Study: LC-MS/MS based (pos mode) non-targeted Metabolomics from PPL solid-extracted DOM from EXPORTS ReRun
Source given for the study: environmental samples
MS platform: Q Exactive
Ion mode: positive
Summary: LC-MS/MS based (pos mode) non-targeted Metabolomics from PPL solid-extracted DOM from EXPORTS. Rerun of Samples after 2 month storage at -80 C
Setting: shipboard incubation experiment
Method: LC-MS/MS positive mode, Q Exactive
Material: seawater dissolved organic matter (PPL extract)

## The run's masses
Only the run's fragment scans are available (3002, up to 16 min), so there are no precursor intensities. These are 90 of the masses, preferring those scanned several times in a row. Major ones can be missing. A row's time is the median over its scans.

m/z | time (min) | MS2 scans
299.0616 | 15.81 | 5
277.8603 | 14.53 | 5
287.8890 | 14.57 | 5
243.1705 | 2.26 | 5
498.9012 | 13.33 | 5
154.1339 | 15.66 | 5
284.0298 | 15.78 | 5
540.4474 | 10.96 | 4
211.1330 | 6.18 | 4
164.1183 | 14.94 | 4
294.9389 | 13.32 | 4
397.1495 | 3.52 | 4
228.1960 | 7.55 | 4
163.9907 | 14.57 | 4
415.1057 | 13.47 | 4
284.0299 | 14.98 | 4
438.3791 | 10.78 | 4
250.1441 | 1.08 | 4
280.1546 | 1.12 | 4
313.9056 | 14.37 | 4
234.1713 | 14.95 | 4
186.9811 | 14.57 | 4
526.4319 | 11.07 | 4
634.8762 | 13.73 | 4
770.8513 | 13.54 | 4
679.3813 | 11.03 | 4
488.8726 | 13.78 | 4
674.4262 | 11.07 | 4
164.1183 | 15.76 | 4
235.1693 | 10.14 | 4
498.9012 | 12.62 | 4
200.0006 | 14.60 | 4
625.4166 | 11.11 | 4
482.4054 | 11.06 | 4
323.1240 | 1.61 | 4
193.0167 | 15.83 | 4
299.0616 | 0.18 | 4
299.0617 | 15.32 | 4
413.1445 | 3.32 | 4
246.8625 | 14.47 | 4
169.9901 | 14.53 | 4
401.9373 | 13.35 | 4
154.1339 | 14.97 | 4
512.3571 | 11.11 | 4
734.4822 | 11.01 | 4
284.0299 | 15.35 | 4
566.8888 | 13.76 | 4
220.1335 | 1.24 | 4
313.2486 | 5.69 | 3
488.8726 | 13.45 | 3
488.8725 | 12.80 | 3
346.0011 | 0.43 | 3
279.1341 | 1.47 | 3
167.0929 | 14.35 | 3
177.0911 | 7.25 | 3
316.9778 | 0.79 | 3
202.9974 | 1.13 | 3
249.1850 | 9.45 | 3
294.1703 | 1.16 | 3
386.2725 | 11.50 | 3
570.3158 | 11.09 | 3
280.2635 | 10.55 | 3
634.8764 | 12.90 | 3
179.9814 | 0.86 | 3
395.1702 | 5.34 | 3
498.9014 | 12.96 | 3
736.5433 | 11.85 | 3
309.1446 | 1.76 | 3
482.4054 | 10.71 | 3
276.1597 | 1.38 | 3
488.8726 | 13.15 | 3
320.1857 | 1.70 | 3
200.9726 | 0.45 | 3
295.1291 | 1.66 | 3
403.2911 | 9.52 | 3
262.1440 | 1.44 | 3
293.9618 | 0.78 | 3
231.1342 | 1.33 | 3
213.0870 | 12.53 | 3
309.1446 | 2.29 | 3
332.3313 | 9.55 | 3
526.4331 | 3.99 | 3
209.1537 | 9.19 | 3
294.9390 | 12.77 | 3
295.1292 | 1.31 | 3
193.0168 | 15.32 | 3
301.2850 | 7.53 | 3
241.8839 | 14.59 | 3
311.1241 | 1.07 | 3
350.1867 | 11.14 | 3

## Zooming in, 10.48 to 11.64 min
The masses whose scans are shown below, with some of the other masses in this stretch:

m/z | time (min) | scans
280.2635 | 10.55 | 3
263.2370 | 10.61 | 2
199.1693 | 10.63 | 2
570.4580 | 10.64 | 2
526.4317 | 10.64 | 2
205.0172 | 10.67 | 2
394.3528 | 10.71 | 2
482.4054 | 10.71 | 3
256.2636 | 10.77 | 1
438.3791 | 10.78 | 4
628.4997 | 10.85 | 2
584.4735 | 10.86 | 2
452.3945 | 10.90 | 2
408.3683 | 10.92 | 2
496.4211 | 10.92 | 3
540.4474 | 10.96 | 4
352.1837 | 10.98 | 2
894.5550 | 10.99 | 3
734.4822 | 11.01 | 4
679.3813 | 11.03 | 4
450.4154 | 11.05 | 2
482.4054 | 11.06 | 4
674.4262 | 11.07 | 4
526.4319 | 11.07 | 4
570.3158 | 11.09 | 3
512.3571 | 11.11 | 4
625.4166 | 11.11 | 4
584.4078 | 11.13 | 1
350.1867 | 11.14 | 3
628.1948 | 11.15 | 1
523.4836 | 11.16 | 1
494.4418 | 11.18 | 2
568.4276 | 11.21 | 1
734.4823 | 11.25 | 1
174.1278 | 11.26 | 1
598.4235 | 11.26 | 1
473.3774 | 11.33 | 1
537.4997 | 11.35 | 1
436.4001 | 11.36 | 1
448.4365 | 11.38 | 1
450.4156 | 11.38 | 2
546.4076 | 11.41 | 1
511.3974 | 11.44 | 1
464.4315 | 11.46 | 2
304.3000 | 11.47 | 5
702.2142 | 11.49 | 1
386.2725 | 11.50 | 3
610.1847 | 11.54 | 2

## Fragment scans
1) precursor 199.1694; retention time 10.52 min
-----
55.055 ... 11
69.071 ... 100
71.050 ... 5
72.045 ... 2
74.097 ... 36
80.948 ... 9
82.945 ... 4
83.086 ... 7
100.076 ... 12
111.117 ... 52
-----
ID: Likely formula C12H22O2 ([M+H]+, ion C12H23O2+). Estimated probability 0.88.
Peak assignments: m/z 55.055 C4H7+; m/z 69.071 C5H9+; m/z 71.050 C4H7O+; m/z 83.086 C6H11+; m/z 111.117 C8H15+ loss of C4H8O2

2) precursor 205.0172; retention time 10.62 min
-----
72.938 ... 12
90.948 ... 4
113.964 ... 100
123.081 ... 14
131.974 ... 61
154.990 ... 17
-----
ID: Likely inorganic or metal-containing ion. Estimated probability 0.80.

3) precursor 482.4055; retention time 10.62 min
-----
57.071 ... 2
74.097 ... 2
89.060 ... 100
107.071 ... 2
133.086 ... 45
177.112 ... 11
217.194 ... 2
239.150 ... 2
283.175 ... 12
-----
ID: Likely formula C25H52O7 ([M+NH4]+, ion C25H56NO7+). Estimated probability 0.88. Likely class: Organooxygen compounds.
Possible structures for C25H52O7 [M+NH4]+ (probability): CCCCCCCCCCCCCOCCOCCOCCOCCOCCOCCO 27%; CCCCCCCCCCCC(C)OCCOCCOCCOCCOCCOCCO (in silico) 8%; not listed 65%
Peak assignments: m/z 283.175 C12H27O7+

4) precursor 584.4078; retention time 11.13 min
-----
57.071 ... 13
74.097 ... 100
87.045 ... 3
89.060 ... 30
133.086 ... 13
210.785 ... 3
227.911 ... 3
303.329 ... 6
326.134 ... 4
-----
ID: By mass alone: 133.086 C6H13O3+, 89.060 C4H9O2+, 74.097 C4H12N+. Often a marker: 89.060 (polyethylene glycol unit); isomers are possible.

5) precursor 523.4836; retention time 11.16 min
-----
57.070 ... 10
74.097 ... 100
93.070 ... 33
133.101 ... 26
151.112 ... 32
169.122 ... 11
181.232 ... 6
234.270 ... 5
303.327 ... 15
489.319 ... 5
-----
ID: By mass alone: 133.101 C10H13+, 93.070 C7H9+, 74.097 C4H12N+, 57.070 C4H9+.

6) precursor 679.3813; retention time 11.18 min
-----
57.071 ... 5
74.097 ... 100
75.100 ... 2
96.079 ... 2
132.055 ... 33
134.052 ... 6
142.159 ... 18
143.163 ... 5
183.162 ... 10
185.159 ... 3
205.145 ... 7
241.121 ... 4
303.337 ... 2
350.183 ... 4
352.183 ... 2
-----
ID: By mass alone: 142.159 C9H20N+, 74.097 C4H12N+.

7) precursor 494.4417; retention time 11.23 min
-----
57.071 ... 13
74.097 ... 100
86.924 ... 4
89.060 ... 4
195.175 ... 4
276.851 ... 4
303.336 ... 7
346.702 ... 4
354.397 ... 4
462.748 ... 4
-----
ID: Ion formula probably C27H60NO6+. This spectrum alone may not be enough to confirm it. Estimated probability 0.62.
Peak assignments: m/z 57.071 C4H9+

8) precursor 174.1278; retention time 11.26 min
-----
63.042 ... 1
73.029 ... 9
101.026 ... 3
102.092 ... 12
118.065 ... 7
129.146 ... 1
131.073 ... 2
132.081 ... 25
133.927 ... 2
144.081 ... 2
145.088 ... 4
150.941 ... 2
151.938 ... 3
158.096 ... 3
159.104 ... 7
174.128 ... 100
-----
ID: [M+H]+ of C12H15N, probably 2,2,4-Trimethyl-1,2-dihydroquinoline, CC1=CC(C)(C)Nc2ccccc21. Estimated probability 0.75. Likely class: Quinolines and derivatives.
Possible structures for C12H15N [M+H]+ (probability): 2,2,4-Trimethyl-1,2-dihydroquinoline, CC1=CC(C)(C)Nc2ccccc21 75%; not listed 25%
Peak assignments: m/z 118.065 C8H8N+ loss of C4H8; m/z 132.081 C9H10N+ loss of C3H6; m/z 144.081 C10H10N+ loss of C2H6; m/z 145.088 C10H11N+•; m/z 158.096 C11H12N+ loss of CH4; m/z 159.104 C11H13N+•; m/z 174.128 C12H16N+ precursor

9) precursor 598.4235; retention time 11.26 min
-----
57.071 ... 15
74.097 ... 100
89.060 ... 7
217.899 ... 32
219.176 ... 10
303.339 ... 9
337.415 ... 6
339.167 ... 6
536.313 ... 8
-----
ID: By mass alone: 89.060 C4H9O2+, 74.097 C4H12N+.

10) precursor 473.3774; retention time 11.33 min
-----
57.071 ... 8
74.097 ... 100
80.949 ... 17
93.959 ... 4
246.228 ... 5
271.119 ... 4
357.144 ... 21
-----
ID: Ranked ion formulas (unconfirmed): C26H53N2O3S+ 0.10. By mass alone: 74.097 C4H12N+.

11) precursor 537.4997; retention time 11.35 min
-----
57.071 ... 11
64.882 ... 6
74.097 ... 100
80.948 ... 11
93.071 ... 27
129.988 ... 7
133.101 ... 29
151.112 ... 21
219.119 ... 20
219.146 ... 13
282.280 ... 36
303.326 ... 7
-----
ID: Ranked ion formulas (unconfirmed): C33H65N2O3+ 0.57. If right, neutral C33H64N2O3, [M+H]+. Assuming C33H65N2O3+: assigned product ions: 282.280 C18H36NO+, 151.112 C10H15O+, 133.101 C10H13+, 93.071 C7H9+, 74.097 C4H12N+, 57.071 C4H9+.

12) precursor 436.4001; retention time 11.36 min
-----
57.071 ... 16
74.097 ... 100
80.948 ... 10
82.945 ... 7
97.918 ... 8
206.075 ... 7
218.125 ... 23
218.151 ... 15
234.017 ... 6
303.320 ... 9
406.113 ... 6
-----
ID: Ion formula C24H54NO5+; adduct and structure open. This scan alone may not settle the call. Estimated probability 0.97.
Peak assignments: m/z 57.071 C4H9+

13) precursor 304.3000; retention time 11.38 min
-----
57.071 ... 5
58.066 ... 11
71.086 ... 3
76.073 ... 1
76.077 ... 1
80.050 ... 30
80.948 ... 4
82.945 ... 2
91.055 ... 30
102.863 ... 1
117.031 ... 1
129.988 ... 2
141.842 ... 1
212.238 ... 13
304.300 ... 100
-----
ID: [M]+ of C21H38N; probably Benzododecinium, CCCCCCCCCCCC[N+](C)(C)Cc1ccccc1 or a near isomer. Estimated probability 0.71.
Peak assignments: m/z 57.071 C4H9+; m/z 58.066 C3H8N+; m/z 71.086 C5H11+; m/z 80.050 C5H6N+; m/z 91.055 C7H7+; m/z 212.238 C14H30N+ loss of C7H8; m/z 304.300 C21H38N+ precursor

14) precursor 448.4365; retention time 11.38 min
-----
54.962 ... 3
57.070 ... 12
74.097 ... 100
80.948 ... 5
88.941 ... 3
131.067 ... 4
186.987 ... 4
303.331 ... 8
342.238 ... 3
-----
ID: By mass alone: 74.097 C4H12N+, 57.070 C4H9+.

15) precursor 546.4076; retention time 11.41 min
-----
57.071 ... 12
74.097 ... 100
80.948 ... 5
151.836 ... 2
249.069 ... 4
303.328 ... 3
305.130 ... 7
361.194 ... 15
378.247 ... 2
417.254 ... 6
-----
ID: Ranked ion formulas (unconfirmed): C33H57NO3P+ 0.12. By mass alone: 74.097 C4H12N+.

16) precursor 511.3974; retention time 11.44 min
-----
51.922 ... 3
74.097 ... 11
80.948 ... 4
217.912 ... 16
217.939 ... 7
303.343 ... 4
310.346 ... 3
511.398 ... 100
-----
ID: Ion formula C28H56NaO6+; adduct and structure open. Another ion of the same compound would help confirm this.

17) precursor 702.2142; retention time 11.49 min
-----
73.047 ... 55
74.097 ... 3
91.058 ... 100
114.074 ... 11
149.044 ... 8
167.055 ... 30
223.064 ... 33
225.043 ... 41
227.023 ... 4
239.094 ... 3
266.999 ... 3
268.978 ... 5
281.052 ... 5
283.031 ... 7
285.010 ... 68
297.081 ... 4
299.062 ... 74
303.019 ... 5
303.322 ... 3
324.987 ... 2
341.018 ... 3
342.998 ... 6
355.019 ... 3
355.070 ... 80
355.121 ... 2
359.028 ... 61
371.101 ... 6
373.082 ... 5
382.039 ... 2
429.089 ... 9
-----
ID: Likely siloxane background ion. Estimated probability 0.95.

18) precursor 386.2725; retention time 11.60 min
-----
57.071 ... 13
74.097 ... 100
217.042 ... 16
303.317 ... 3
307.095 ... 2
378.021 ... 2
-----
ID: Ranked ion formulas (unconfirmed): C21H40NO3S+ 0.55. If right, neutral C21H39NO3S, [M+H]+. Assuming C21H40NO3S+: fragments: 74.097 C4H12N+, 57.071 C4H9+.

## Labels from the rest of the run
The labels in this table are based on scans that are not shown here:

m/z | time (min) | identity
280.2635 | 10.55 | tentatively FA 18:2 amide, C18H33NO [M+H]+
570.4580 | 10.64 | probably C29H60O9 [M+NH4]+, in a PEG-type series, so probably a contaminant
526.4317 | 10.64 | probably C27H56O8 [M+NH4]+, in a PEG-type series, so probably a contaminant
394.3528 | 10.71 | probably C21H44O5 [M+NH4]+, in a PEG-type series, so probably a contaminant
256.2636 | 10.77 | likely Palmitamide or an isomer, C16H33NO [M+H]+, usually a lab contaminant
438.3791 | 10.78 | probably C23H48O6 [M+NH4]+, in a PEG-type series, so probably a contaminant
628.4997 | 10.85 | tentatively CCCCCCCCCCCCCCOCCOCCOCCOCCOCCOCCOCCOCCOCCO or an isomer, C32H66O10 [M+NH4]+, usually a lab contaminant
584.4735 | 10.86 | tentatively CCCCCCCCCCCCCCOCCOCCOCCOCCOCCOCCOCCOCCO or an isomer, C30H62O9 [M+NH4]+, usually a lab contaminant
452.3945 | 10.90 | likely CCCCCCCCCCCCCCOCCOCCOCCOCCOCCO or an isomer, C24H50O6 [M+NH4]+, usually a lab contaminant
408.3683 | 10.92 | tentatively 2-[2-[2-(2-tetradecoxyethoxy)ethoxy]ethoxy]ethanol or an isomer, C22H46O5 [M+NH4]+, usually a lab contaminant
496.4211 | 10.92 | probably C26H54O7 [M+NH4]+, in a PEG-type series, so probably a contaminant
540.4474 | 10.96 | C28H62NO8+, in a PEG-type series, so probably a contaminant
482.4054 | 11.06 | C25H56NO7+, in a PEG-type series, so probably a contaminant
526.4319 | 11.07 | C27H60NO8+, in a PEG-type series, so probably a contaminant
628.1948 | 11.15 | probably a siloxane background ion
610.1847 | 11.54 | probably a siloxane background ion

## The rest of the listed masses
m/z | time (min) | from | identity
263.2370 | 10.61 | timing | probably [M+H-NH3]+ of the molecule that gives 280.2635 (tentatively FA 18:2 amide)
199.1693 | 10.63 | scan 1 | probably C12H22O2 [M+H]+
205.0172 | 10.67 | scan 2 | probably an inorganic or metal-containing ion
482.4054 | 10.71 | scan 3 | probably C25H52O7 [M+NH4]+, in a PEG-type series, so probably a contaminant
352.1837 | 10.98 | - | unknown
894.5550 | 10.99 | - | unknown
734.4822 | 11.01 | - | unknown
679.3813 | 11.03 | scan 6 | unknown
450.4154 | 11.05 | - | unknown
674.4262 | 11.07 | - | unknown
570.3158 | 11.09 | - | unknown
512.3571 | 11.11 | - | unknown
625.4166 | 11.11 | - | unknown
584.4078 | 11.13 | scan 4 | unknown
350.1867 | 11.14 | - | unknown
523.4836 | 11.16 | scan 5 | unknown
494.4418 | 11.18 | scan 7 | tentatively C27H60NO6+
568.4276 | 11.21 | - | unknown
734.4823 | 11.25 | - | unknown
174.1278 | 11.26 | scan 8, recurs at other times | likely 2,2,4-Trimethyl-1,2-dihydroquinoline, C12H15N [M+H]+, usually a lab contaminant (perhaps background, or a peak's tail)
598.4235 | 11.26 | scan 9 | unknown
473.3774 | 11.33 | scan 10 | unknown
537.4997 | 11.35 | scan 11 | unknown
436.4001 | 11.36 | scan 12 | probably C24H54NO5+
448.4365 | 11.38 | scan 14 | unknown
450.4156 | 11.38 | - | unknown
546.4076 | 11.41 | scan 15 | unknown
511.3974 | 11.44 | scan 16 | probably C28H56NaO6+
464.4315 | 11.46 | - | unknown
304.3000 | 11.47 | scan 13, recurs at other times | likely Benzododecinium or an isomer, C21H38N [M]+, usually a lab contaminant (perhaps background, or a peak's tail)
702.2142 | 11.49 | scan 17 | probably a siloxane background ion
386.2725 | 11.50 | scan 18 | unknown

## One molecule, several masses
- At 10.55 min, 2 masses probably come from one molecule, tentatively FA 18:2 amide (C18H33NO): 280.2635 [M+H]+ and 263.2370 [M+H-NH3]+.